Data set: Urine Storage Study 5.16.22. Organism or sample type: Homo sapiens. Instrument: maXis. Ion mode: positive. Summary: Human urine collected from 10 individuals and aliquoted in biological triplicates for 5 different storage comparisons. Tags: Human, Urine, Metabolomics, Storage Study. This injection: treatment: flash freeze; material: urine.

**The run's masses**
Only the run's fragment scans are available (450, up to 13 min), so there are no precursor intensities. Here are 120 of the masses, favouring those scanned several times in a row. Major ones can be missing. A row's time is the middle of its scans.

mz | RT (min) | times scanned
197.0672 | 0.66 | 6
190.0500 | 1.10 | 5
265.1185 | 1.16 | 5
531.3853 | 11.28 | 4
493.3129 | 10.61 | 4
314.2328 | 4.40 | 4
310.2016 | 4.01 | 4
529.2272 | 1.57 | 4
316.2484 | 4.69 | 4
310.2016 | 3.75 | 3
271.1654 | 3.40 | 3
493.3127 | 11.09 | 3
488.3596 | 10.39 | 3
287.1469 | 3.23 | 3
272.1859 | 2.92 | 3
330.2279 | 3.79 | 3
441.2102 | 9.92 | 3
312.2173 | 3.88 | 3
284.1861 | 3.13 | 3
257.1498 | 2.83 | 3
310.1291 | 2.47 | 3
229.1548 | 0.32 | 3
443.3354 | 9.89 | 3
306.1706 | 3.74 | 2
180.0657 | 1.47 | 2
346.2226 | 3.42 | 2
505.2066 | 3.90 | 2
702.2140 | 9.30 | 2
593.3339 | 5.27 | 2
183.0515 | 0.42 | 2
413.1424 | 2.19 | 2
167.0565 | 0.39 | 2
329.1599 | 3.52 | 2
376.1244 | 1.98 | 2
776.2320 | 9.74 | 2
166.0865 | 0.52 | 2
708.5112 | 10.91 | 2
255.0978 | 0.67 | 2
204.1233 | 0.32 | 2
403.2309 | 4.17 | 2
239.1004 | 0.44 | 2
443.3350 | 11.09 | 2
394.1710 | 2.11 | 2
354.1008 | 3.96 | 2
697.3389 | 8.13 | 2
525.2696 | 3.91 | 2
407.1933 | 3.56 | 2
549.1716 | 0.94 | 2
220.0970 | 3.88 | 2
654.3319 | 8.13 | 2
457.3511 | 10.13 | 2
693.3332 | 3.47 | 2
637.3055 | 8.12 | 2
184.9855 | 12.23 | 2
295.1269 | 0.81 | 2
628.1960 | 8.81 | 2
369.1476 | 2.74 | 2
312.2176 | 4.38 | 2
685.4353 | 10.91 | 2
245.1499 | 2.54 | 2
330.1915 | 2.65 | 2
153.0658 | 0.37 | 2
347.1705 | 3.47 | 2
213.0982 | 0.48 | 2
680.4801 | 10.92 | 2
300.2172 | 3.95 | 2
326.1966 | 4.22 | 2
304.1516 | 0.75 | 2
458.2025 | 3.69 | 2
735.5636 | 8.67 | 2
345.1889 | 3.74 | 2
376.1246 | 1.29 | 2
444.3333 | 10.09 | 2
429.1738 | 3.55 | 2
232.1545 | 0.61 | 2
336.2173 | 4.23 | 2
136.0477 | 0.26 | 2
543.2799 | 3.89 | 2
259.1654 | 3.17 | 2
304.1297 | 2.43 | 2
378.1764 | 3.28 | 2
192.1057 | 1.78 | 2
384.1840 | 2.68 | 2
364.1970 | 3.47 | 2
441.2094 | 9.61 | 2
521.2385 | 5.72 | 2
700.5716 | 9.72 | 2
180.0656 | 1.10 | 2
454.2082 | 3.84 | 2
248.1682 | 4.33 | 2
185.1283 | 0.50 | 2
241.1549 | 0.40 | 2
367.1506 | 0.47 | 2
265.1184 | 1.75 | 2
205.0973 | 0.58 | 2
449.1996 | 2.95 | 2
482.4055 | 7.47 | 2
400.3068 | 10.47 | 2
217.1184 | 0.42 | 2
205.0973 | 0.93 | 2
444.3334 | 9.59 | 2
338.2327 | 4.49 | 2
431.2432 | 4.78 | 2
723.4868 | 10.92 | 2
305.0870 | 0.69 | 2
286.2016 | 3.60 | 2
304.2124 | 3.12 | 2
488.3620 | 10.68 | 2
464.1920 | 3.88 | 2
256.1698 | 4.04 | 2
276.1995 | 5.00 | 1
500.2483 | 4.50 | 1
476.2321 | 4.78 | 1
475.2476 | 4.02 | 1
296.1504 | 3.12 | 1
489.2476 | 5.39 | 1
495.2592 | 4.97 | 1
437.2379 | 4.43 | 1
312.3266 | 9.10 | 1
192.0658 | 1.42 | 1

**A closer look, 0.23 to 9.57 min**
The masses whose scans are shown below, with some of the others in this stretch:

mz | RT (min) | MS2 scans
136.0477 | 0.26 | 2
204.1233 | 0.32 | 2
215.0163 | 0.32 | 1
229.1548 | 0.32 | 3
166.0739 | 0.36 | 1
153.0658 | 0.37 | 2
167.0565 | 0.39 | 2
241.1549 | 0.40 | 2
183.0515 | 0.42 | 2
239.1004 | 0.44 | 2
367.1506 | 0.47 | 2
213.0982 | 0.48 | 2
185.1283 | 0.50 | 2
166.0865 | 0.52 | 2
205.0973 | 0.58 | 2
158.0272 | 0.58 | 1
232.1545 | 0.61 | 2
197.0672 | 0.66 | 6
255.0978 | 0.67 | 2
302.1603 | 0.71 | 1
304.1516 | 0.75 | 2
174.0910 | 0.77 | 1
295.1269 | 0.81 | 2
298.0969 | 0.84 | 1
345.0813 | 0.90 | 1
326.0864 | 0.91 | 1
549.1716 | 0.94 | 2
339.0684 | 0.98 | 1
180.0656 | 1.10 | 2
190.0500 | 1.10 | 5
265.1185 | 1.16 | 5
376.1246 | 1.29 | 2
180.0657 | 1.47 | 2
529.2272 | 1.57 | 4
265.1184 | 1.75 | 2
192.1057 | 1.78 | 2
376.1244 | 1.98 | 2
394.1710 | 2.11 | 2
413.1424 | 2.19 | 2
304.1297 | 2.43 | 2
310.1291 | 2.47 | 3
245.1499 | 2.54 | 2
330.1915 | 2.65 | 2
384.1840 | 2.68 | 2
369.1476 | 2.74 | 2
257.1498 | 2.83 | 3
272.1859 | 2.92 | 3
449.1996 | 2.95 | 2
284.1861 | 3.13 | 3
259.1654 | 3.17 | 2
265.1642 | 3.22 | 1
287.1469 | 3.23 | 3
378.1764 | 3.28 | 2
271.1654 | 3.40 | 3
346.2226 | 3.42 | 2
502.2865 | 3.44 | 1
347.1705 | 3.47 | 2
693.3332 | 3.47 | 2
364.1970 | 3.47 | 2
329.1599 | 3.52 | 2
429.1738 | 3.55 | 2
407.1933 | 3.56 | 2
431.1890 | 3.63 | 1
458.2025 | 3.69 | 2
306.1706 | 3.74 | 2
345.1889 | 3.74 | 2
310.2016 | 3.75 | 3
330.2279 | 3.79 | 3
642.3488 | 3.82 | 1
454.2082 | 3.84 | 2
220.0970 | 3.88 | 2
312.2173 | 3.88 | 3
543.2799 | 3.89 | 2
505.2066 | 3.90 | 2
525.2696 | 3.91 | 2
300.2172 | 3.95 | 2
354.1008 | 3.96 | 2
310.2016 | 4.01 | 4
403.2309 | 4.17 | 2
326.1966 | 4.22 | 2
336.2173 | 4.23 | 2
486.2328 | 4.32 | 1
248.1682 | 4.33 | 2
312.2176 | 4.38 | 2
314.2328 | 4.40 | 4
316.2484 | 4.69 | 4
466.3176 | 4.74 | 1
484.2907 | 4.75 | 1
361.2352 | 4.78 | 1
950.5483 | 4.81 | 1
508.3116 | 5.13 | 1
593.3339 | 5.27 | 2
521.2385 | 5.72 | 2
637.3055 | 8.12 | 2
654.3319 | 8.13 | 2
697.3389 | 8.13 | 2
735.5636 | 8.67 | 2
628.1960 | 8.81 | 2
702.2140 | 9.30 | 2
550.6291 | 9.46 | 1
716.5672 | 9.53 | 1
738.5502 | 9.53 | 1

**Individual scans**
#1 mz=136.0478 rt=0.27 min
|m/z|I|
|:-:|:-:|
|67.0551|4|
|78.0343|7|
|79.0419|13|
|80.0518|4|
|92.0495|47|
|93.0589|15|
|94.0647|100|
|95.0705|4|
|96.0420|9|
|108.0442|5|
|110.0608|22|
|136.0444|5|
No annotation.

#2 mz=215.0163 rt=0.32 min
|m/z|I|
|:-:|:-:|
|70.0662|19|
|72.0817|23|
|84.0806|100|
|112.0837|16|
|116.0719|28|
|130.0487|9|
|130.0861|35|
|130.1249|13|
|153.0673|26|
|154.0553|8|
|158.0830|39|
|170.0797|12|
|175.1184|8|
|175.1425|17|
No annotation.

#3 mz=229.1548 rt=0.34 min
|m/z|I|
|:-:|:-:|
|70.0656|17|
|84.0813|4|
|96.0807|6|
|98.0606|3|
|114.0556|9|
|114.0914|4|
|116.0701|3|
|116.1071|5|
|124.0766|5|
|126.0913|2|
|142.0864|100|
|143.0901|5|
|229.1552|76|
Tentatively Tmap, CC(C(=O)N1CCCC1C(=O)[O-])[N+](C)(C)C (C11H21N2O3, [M]+).
Fragment ions: 70.0656 C4H8N+; 96.0807 C6H10N+; 114.0556 C5H8NO2+; 114.0914 C6H12NO+; 116.1071 C6H14NO+; 124.0766 C7H10NO+; 142.0864 C7H12NO2+; 229.1552 C11H21N2O3+ precursor
Structure candidates, most likely first: 0.68 Tmap, CC(C(=O)N1CCCC1C(=O)[O-])[N+](C)(C)C as [M]+; 0.03 C[N+](C)(C)CCC(=O)N1CCCC1C(=O)O as [M]+ (in silico); 0.29 not listed

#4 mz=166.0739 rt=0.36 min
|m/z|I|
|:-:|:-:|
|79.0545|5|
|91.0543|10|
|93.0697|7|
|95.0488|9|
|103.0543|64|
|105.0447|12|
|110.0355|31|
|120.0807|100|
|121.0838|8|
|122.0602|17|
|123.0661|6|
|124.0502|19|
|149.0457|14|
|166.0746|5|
By mass alone: 149.0457 C6H5N4O+, 124.0502 C5H6N3O+, 122.0602 C7H8NO+, 120.0807 C8H10N+, 105.0447 C6H5N2+, 103.0543 C8H7+, 95.0488 C6H7O+, 93.0697 C7H9+, 91.0543 C7H7+. Often a marker: 120.0807 (phenylalanine immonium); isomers are possible.

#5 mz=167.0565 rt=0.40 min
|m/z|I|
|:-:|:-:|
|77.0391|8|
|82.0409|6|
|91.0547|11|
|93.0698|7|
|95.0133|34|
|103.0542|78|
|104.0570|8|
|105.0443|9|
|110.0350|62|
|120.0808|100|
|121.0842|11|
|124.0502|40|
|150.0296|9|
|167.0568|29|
C6H7N4O2+; most likely C6H6N4O2 as [M+H]+. No structure assigned. Much of the strong signal is not assigned to this ion.

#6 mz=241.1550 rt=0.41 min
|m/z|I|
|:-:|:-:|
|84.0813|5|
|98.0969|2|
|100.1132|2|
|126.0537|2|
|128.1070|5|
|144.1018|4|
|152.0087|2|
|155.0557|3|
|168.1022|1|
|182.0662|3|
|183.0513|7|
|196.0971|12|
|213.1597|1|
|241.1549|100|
Ion formula probably C12H21N2O3+.
Fragment ions: 84.0813 C5H10N+; 98.0969 C6H12N+; 128.1070 C7H14NO+; 144.1018 C7H14NO2+; 168.1022 C9H14NO2+; 196.0971 C10H14NO3+; 213.1597 C11H21N2O2+; 241.1549 C12H21N2O3+ precursor
Structure candidates, most likely first: 0.21 N,N-dimethyl-prolyl-proline, C[N+]1(C)CCCC1C(=O)N1CCCC1C(=O)O as [M]+; 0.03 CN1CCCC(C(=O)N2CCCC2C(=O)O)C1 as [M+H]+; 0.76 not listed

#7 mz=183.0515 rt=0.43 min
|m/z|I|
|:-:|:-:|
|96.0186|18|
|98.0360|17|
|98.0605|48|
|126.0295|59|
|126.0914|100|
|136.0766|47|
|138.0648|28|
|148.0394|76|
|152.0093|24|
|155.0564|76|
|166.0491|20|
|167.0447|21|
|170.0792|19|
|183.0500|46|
C6H7N4O3+; most likely C6H6N4O3 as [M+H]+. No structure assigned. Much of the strong signal is not assigned to this ion.

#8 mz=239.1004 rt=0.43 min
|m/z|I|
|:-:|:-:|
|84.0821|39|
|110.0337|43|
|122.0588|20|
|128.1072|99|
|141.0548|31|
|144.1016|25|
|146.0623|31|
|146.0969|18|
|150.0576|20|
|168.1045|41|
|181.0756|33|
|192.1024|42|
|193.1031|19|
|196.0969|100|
Composition C9H16N2NaO4+; not identified further. This ion alone may not settle the call.

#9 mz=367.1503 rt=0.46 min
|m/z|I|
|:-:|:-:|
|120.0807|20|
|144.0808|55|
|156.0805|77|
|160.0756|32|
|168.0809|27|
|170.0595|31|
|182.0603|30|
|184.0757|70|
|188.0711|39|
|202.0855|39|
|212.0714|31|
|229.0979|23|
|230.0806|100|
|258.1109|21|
By mass alone: 156.0805 C11H10N+, 144.0808 C10H10N+, 120.0807 C8H10N+. Often a marker: 120.0807 (phenylalanine immonium); isomers are possible.

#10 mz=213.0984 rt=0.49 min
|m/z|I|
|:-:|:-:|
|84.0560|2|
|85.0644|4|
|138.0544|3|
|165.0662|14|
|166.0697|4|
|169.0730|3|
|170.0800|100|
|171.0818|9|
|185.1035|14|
Tentatively CN(C=O)c1c(N)n(C)c(=O)n(C)c1=O (C8H12N4O3, [M+H]+).
Fragment ions: 170.0800 C6H10N4O2+•; 185.1035 C7H13N4O2+
Structure candidates for C8H12N4O3 [M+H]+, most likely first: 0.52 CN(C=O)c1c(N)n(C)c(=O)n(C)c1=O; 0.48 not listed

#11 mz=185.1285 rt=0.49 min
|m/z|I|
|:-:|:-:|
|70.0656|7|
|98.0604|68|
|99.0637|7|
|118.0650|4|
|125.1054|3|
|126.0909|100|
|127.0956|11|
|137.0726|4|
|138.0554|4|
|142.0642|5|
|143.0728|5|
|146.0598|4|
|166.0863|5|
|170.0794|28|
Likely N-[3-(2-oxopyrrolidin-1-yl)propyl]acetamide, CC(=O)NCCCN1CCCC1=O (C9H16N2O2, [M+H]+).
Fragment ions: 70.0656 C4H8N+ pyrrolinium (proline/pyrrolidine immonium); 98.0604 C5H8NO+; 126.0909 C7H12NO+
Structure candidates for C9H16N2O2 [M+H]+, most likely first: 0.76 N-[3-(2-oxopyrrolidin-1-yl)propyl]acetamide, CC(=O)NCCCN1CCCC1=O; 0.24 not listed

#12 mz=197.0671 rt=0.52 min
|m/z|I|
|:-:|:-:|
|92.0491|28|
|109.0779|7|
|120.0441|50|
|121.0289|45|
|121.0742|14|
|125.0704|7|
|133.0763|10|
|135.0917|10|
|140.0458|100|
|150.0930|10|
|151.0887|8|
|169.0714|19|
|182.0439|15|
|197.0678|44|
Tentatively 1,7-dimethyluric acid, Cn1c(=O)[nH]c2[nH]c(=O)n(C)c2c1=O (C7H8N4O3, [M+H]+). Class: Imidazopyrimidines.
Fragment ions: 92.0491 C6H6N+; 125.0704 C6H9N2O+; 140.0458 C5H6N3O2+; 169.0714 C6H9N4O2+; 182.0439 C6H6N4O3+•; 197.0678 C7H9N4O3+ precursor
Structure candidates for C7H8N4O3 [M+H]+, most likely first: 0.60 1,7-dimethyluric acid, Cn1c(=O)[nH]c2[nH]c(=O)n(C)c2c1=O; 0.10 1,3-dimethyluric acid, Cn1c(=O)c2[nH]c(=O)[nH]c2n(C)c1=O; 0.03 1,9-dimethyluric acid, Cn1c(=O)[nH]c2c([nH]c(=O)n2C)c1=O; 0.27 not listed

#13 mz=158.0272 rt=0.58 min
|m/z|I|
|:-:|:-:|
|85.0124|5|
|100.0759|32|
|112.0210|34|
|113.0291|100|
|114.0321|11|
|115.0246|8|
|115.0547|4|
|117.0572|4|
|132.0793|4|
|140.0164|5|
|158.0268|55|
Ion formula probably C6H8NO2S+. The call may need more than this one scan.
Fragment ions: 112.0210 C5H6NS+; 140.0164 C6H6NOS+; 158.0268 C6H8NO2S+ precursor
Structure candidates for C6H7NO2S [M+H]+, most likely first: 0.52 Cc1ncsc1CC(=O)O; 0.48 not listed

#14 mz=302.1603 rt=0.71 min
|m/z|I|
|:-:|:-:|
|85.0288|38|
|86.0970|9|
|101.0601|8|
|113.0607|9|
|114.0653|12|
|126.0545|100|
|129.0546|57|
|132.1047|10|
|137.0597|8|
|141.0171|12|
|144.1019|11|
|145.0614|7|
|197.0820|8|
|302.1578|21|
Tentatively the lipid CAR 7:2;O2 (C14H23NO6, [M+H]+).
Fragment ions: 85.0288 C4H5O2+; 86.0970 C5H12N+; 101.0601 C5H9O2+; 113.0607 C6H9O2+; 126.0545 C6H8NO2+; 129.0546 C6H9O3+; 137.0597 C8H9O2+; 144.1019 C7H14NO2+; 302.1578 C14H24NO6+ precursor

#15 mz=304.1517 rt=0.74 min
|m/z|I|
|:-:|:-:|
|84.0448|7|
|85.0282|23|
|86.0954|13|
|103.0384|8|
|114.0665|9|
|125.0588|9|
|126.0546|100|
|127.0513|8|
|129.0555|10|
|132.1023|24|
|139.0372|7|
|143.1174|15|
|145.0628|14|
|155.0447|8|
By mass alone: 155.0447 C6H7N2O3+, 132.1023 C6H14NO2+, 126.0546 C6H8NO2+, 114.0665 C4H8N3O+, 85.0282 C4H5O2+, 84.0448 C4H6NO+.

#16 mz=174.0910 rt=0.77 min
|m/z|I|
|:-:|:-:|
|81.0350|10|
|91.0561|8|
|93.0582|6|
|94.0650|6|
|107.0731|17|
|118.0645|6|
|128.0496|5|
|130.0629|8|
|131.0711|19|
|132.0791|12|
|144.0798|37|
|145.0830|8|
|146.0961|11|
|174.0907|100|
Composition C11H12NO+; not identified further. This scan alone may not settle the call.

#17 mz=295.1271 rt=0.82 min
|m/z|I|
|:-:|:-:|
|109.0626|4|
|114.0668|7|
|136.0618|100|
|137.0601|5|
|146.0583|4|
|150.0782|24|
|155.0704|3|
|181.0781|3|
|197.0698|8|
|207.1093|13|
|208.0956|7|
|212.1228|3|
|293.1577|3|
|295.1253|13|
By mass alone: 137.0601 C8H9O2+, 136.0618 C5H6N5+. Often a marker: 136.0618 (protonated adenine); isomers are possible.

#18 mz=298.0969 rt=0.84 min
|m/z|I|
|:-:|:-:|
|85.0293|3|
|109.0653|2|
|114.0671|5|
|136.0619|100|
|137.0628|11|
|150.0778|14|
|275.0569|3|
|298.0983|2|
[M+H]+ of C11H15N5O3S; a weak lead is 5'-methylthioadenosine, CSCC1OC(n2cnc3c(N)ncnc32)C(O)C1O or something close to it.
Fragment ions: 114.0671 C4H8N3O+; 136.0619 C5H6N5+; 150.0778 C6H8N5+; 298.0983 C11H16N5O3S+ precursor
Structure candidates for C11H15N5O3S [M+H]+, most likely first: 0.22 5'-methylthioadenosine, CSCC1OC(n2cnc3c(N)ncnc32)C(O)C1O; 0.03 CCSC1OC(n2cnc3c(N)ncnc32)C(O)C1O (in silico); 0.75 not listed

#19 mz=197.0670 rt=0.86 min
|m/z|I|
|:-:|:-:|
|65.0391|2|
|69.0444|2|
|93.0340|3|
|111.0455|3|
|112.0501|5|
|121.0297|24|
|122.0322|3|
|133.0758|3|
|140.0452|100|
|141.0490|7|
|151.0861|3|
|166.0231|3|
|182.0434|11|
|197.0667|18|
Tentatively 1,7-dimethyluric acid, Cn1c(=O)[nH]c2[nH]c(=O)n(C)c2c1=O (C7H8N4O3, [M+H]+). Class: Imidazopyrimidines.
Fragment ions: 112.0501 C4H6N3O+; 140.0452 C5H6N3O2+; 182.0434 C6H6N4O3+•; 197.0667 C7H9N4O3+ precursor
Structure candidates for C7H8N4O3 [M+H]+, most likely first: 0.62 1,7-dimethyluric acid, Cn1c(=O)[nH]c2[nH]c(=O)n(C)c2c1=O; 0.04 1,3-dimethyluric acid, Cn1c(=O)c2[nH]c(=O)[nH]c2n(C)c1=O; 0.34 not listed

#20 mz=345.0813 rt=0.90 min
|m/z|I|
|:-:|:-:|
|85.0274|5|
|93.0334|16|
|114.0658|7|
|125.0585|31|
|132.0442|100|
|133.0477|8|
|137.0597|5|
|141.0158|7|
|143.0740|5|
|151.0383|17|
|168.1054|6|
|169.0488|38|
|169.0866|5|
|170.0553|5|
Neutral losses: C6H8O6 to 169.0488. By mass alone: 114.0658 C4H8N3O+, 93.0334 C6H5O+.

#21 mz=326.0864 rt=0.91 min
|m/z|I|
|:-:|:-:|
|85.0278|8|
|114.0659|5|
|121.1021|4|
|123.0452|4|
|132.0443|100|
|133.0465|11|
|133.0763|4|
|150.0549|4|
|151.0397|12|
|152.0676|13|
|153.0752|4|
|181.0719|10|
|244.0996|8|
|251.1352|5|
Ion formula probably C14H16NO8+.
Fragment ions: 85.0278 C4H5O2+; 121.1021 C9H13+; 132.0443 C8H6NO+; 150.0549 C8H8NO2+; 151.0397 C8H7O3+

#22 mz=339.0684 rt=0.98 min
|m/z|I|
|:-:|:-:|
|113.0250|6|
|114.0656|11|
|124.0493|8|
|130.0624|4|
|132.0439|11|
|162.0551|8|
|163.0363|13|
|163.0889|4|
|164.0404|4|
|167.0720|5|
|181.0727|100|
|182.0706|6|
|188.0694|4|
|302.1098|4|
Ion formula probably C13H16NaO9+. This ion alone may not settle the call. Much of the strong signal is not assigned to this ion.

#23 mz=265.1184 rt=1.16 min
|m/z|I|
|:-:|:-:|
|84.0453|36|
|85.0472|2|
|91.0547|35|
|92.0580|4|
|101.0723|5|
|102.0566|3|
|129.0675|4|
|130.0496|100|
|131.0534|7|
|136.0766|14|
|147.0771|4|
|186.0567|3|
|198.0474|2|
Ion formula probably C13H17N2O4+. This scan alone may not settle the call.
Fragment ions: 84.0453 C4H6NO+; 91.0547 C7H7+; 130.0496 C5H8NO3+; 136.0766 C8H10NO+

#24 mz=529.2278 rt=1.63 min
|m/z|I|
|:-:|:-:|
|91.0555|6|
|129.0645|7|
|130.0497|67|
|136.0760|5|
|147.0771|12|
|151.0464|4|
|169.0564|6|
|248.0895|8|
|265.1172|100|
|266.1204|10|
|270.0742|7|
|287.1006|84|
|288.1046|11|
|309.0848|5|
Composition C26H33N4O8+; not identified further. Class: Carboxylic acids and derivatives.
Fragment ions: 130.0497 C5H8NO3+; 136.0760 C8H10NO+; 147.0771 C5H11N2O3+; 287.1006 C12H17NO7+•

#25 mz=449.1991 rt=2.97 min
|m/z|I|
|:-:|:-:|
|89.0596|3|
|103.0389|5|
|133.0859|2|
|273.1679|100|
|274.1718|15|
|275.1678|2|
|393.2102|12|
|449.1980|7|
C18H34NaO11+; most likely C18H34O11 as [M+Na]+. No structure assigned. Class: Organooxygen compounds.
Fragment ions: 103.0389 C4H7O3+; 273.1679 C12H26NaO5+; 393.2102 C16H34NaO9+; 449.1980 C18H34NaO11+ precursor

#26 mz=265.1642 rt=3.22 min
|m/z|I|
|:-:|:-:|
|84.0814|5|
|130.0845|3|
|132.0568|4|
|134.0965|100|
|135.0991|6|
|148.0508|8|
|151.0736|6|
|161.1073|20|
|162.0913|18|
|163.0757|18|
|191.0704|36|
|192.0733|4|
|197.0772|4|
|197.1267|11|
Ion formula probably C12H25O6+. This ion alone may not settle the call. Much of the strong signal is not assigned to this ion.

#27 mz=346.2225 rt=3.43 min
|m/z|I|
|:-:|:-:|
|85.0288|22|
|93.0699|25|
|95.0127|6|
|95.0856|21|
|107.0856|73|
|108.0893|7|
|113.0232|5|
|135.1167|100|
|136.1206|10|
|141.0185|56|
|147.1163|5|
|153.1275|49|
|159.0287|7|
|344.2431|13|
Composition C17H32NO6+; not identified further. This scan alone may not settle the call.
Fragment ions: 85.0288 C4H5O2+; 93.0699 C7H9+; 95.0127 C5H3O2+; 95.0856 C7H11+; 107.0856 C8H11+; 113.0232 C5H5O3+; 135.1167 C10H15+; 141.0185 C6H5O4+; 147.1163 C11H15+; 153.1275 C10H17O+; 159.0287 C6H7O5+

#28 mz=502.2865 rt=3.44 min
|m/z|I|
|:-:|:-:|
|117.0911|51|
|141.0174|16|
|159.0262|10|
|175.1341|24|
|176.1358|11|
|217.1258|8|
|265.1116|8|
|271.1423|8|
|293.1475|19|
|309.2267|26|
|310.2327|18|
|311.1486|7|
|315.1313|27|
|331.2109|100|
By mass alone: 117.0911 C6H13O2+.

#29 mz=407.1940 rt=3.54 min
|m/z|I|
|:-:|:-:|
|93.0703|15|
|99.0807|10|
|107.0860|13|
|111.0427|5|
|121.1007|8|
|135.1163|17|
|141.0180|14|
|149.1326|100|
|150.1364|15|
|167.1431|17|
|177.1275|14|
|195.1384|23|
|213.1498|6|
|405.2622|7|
By mass alone: 167.1431 C11H19O+, 149.1326 C11H17+, 121.1007 C9H13+, 107.0860 C8H11+, 99.0807 C6H11O+, 93.0703 C7H9+.

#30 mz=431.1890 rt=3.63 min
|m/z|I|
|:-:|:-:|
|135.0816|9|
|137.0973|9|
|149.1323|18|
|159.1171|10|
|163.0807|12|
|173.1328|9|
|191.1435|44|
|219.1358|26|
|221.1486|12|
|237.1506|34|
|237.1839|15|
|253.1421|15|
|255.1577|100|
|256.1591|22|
Neutral losses: C6H8O6 to 255.1577. By mass alone: 173.1328 C13H17+, 159.1171 C12H15+, 149.1323 C11H17+.

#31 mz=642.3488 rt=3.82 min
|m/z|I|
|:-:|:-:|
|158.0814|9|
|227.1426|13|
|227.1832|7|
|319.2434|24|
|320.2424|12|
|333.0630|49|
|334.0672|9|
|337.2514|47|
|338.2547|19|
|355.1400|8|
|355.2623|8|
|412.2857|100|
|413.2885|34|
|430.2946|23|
[M+H]+ of C32H51NO12; a weak lead is CC(CCC(=O)NCC(=O)O)C1CCC2C3C(O)CC4CC(OC5OC(C(=O)O)C(O)C(O)C5O)CCC4(C)C3CC(O)C12C or something close to it. Class: Steroids and steroid derivatives.
Fragment ions: 158.0814 C7H12NO3+; 227.1426 C16H19O+; 320.2424 C16H34NO5+; 333.0630 C19H11NO5+•; 355.1400 C17H23O8+; 355.2623 C24H35O2+; 412.2857 C26H38NO3+; 430.2946 C26H40NO4+
Structure candidates for C32H51NO12 [M+H]+, most likely first: 0.43 CC(CCC(=O)NCC(=O)O)C1CCC2C3C(O)CC4CC(OC5OC(C(=O)O)C(O)C(O)C5O)CCC4(C)C3CC(O)C12C; 0.09 CC(CCC(=O)NCC(=O)O)C1CCC2C3CCC4CC(OC5OC(C(=O)O)C(O)C(O)C5O)CC(O)C4(C)C3CC(O)C12C; 0.48 not listed

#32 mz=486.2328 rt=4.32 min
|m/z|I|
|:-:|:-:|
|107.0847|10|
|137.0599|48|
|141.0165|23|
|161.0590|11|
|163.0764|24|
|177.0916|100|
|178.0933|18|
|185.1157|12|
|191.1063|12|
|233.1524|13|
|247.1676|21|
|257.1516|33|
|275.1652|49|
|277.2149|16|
C23H36NO10+; most likely C23H32O10 as [M+NH4]+. No structure assigned. This scan alone may not settle the call.
Fragment ions: 107.0847 C8H11+; 137.0599 C8H9O2+; 161.0590 C10H9O2+; 163.0764 C10H11O2+; 177.0916 C11H13O2+; 191.1063 C12H15O2+; 275.1652 C17H23O3+

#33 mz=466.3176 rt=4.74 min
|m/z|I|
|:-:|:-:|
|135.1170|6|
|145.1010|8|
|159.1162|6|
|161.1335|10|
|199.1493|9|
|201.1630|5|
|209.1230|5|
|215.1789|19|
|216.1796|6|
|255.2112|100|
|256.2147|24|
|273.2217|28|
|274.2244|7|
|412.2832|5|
By mass alone: 145.1010 C11H13+, 135.1170 C10H15+.

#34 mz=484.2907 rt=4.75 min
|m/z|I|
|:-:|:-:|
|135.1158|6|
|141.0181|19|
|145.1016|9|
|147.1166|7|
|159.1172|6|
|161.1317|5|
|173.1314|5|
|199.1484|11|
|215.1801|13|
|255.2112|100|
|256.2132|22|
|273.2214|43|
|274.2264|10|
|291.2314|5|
[M+NH4]+ of C25H38O8; probably Androsterone glucuronide, CC12CCC3C(CCC4CC(OC5OC(C(=O)O)C(O)C(O)C5O)CCC43C)C1CCC2=O or a near isomer. Class: Steroids and steroid derivatives.
Fragment ions: 141.0181 C6H5O4+; 145.1016 C11H13+; 147.1166 C11H15+; 159.1172 C12H15+; 161.1317 C12H17+; 199.1484 C15H19+; 215.1801 C16H23+; 255.2112 C19H27+; 273.2214 C19H29O+; 291.2314 C19H31O2+

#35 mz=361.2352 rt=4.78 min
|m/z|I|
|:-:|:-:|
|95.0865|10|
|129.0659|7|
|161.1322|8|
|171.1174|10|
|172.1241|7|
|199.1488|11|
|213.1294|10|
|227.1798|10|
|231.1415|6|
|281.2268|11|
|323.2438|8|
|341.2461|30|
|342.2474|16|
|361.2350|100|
Ion formula probably C20H34NaO4+. This scan alone may not settle the call.

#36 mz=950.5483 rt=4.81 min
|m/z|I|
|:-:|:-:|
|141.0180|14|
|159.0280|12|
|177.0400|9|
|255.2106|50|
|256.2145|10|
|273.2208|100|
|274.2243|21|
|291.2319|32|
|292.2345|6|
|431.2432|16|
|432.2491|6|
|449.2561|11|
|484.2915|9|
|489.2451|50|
Elutes with scan 34, and together they fit one molecule, C25H38O8, as [M+NH4]+ there and [2M+NH4]+ here. [2M+NH4]+ of C25H38O8; a weak lead is Androsterone glucuronide, CC12CCC3C(CCC4CC(OC5OC(C(=O)O)C(O)C(O)C5O)CCC43C)C1CCC2=O or something close to it. Class: Steroids and steroid derivatives. This ion alone may not settle the call.
Fragment ions: 141.0180 C6H5O4+; 159.0280 C6H7O5+; 177.0400 C6H9O6+; 255.2106 C19H27+; 273.2208 C19H29O+; 291.2319 C19H31O2+; 431.2432 C25H35O6+; 449.2561 C28H35NO4+•; 484.2915 C25H42NO8+; 489.2451 C37H31N+•

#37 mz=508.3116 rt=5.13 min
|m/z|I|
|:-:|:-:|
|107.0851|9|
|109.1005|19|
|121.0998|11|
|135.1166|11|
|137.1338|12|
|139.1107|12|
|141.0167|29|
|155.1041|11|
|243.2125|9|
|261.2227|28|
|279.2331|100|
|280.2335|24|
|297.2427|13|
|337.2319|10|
C24H46NO10+; most likely C24H42O10 as [M+NH4]+. No structure assigned.

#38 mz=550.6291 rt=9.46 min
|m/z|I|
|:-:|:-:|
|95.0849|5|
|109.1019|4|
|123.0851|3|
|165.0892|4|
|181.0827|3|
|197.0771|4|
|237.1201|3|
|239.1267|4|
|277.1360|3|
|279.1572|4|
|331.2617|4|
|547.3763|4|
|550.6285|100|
Ion formula probably C38H80N+.

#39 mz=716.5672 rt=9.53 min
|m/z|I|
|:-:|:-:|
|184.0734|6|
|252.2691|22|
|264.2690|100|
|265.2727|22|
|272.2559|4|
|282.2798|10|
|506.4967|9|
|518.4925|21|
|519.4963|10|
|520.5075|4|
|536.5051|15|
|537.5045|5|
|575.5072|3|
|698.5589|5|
Probably HexCer 34:1;O3, C40H77NO9, as [M+H]+.
Fragment ions: 252.2691 C17H34N+; 264.2690 C18H34N+; 282.2798 C18H36NO+; 518.4925 C34H64NO2+; 536.5051 C34H66NO3+; 537.5045 C38H65O+; 698.5589 C40H76NO8+

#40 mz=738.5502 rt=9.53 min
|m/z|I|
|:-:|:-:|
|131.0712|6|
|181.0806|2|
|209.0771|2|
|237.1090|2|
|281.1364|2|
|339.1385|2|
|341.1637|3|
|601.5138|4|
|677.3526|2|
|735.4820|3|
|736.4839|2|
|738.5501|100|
Comes out with scan 39, and the two masses fit one molecule, C40H77NO9, as [M+H]+ there and [M+Na]+ here. The ion is then C40H77NNaO9+.

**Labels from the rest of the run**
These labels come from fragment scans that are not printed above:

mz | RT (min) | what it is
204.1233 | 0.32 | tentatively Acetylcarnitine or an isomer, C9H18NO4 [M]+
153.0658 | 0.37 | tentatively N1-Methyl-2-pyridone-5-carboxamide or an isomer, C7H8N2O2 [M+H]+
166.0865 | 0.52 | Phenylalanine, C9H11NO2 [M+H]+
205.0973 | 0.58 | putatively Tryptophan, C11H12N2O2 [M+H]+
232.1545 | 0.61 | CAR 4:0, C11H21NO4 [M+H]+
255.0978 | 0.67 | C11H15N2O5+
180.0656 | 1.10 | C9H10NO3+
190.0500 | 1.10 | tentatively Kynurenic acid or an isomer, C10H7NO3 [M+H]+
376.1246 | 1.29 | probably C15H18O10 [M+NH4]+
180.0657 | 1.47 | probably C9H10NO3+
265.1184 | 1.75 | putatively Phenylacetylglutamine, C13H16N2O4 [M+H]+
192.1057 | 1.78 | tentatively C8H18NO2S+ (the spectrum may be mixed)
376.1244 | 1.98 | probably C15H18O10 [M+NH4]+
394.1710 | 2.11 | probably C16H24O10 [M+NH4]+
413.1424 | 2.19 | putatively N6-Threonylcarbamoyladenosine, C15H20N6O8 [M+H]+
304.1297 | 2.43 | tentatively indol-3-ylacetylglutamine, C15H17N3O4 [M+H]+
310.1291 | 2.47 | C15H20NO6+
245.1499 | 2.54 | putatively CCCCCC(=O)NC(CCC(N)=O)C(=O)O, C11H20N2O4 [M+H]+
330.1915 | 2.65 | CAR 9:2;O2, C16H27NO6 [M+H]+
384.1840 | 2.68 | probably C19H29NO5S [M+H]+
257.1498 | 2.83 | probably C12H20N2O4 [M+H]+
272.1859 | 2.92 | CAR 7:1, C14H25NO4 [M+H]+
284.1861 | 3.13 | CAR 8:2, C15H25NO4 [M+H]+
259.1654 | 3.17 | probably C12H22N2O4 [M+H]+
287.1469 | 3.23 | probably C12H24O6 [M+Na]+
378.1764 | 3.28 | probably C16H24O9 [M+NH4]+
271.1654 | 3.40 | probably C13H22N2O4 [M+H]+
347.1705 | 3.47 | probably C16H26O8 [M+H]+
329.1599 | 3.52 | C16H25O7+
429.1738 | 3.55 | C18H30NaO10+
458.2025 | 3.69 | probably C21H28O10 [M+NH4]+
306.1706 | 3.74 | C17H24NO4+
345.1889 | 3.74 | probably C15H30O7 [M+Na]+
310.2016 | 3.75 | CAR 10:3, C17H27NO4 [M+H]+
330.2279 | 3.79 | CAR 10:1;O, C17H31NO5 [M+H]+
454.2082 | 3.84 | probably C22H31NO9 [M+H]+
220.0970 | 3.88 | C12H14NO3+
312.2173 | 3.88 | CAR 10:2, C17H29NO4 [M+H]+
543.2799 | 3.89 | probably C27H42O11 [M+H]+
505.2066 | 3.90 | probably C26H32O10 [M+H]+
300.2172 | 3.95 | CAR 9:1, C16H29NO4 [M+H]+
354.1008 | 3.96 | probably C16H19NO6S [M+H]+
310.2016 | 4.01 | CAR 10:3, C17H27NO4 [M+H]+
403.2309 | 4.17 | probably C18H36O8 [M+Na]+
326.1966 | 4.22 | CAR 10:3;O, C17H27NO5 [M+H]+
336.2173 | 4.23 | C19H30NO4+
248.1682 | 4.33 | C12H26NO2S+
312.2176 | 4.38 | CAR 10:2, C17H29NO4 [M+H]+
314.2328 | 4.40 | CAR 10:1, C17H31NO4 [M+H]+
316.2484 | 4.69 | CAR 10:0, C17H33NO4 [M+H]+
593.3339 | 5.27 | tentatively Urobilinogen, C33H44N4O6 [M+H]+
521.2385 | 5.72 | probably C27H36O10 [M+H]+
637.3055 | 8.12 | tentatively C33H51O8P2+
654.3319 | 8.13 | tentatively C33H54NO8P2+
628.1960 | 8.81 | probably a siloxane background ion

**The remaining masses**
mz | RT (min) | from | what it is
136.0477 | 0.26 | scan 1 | unlabelled
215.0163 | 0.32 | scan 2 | unlabelled
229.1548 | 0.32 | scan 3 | tentatively Tmap, C11H21N2O3 [M]+
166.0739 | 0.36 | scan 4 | unlabelled
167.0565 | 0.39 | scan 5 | probably C6H6N4O2 [M+H]+ (the spectrum may be mixed)
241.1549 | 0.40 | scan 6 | tentatively C12H21N2O3+
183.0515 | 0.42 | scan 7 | probably C6H6N4O3 [M+H]+ (the spectrum may be mixed)
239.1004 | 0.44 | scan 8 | probably C9H16N2NaO4+
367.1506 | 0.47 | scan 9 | unlabelled
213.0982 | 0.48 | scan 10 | tentatively CN(C=O)c1c(N)n(C)c(=O)n(C)c1=O, C8H12N4O3 [M+H]+
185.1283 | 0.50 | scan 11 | likely N-[3-(2-oxopyrrolidin-1-yl)propyl]acetamide, C9H16N2O2 [M+H]+
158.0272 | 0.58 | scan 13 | tentatively C6H8NO2S+
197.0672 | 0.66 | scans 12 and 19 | tentatively 1,7-dimethyluric acid, C7H8N4O3 [M+H]+
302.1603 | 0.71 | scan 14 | tentatively CAR 7:2;O2, C14H23NO6 [M+H]+
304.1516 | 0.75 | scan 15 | unlabelled
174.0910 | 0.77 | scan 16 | probably C11H12NO+
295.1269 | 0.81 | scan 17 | unlabelled
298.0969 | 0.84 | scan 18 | tentatively 5'-methylthioadenosine or an isomer, C11H15N5O3S [M+H]+
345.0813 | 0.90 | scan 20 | unlabelled
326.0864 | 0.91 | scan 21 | tentatively C14H16NO8+
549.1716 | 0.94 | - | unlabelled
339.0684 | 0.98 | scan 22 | tentatively C13H16NaO9+ (the spectrum may be mixed)
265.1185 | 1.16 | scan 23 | tentatively C13H17N2O4+
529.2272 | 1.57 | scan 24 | C26H33N4O8+
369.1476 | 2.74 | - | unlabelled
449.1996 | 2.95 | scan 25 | probably C18H34O11 [M+Na]+
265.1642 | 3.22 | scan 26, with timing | probably [M+H]+ of the molecule that gives 287.1469 (C12H24O6)
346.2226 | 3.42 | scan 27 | probably C17H32NO6+
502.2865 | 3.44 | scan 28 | unlabelled
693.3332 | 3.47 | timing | probably [2M+H]+ of the molecule that gives 347.1705 (C16H26O8)
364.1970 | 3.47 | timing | probably [M+NH4]+ of the molecule that gives 347.1705 (C16H26O8)
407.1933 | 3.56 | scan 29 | unlabelled
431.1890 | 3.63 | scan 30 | unlabelled
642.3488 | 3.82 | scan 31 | tentatively CC(CCC(=O)NCC(=O)O)C1CCC2C3C(O)CC4CC(OC5OC(C(=O)O)C(O)C(O)C5O)CCC4(C)C3CC(O)C12C or an isomer, C32H51NO12 [M+H]+
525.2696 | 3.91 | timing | probably [M+H-H2O]+ of the molecule that gives 543.2799 (C27H42O11)
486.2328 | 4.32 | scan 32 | probably C23H32O10 [M+NH4]+
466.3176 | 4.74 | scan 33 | unlabelled
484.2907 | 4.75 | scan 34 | likely Androsterone glucuronide or an isomer, C25H38O8 [M+NH4]+
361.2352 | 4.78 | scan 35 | tentatively C20H34NaO4+
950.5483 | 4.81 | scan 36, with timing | probably [2M+NH4]+ of the molecule that gives 484.2907 (likely Androsterone glucuronide or an isomer)
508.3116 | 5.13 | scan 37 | probably C24H42O10 [M+NH4]+
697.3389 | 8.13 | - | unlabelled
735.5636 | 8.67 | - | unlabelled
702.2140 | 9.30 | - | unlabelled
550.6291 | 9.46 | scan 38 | tentatively C38H80N+
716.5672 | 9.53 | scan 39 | likely HexCer 34:1;O3, C40H77NO9 [M+H]+
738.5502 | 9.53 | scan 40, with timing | probably [M+Na]+ of the molecule that gives 716.5672 (likely HexCer 34:1;O3)

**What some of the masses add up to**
- At 3.23 min, 2 masses probably come from one molecule, C12H24O6: 287.1469 [M+Na]+ and 265.1642 [M+H]+.
- At 3.47 min, 3 masses probably come from one molecule, C16H26O8: 347.1705 [M+H]+, 364.1970 [M+NH4]+ and 693.3332 [2M+H]+.
- At 3.89 min, 2 masses probably come from one molecule, C27H42O11: 543.2799 [M+H]+ and 525.2696 [M+H-H2O]+.
- At 4.75 min, 2 masses probably come from one molecule, likely Androsterone glucuronide or an isomer (C25H38O8): 484.2907 [M+NH4]+ and 950.5483 [2M+NH4]+.
- At 9.53 min, 2 masses probably come from one molecule, likely HexCer 34:1;O3 (C40H77NO9): 716.5672 [M+H]+ and 738.5502 [M+Na]+.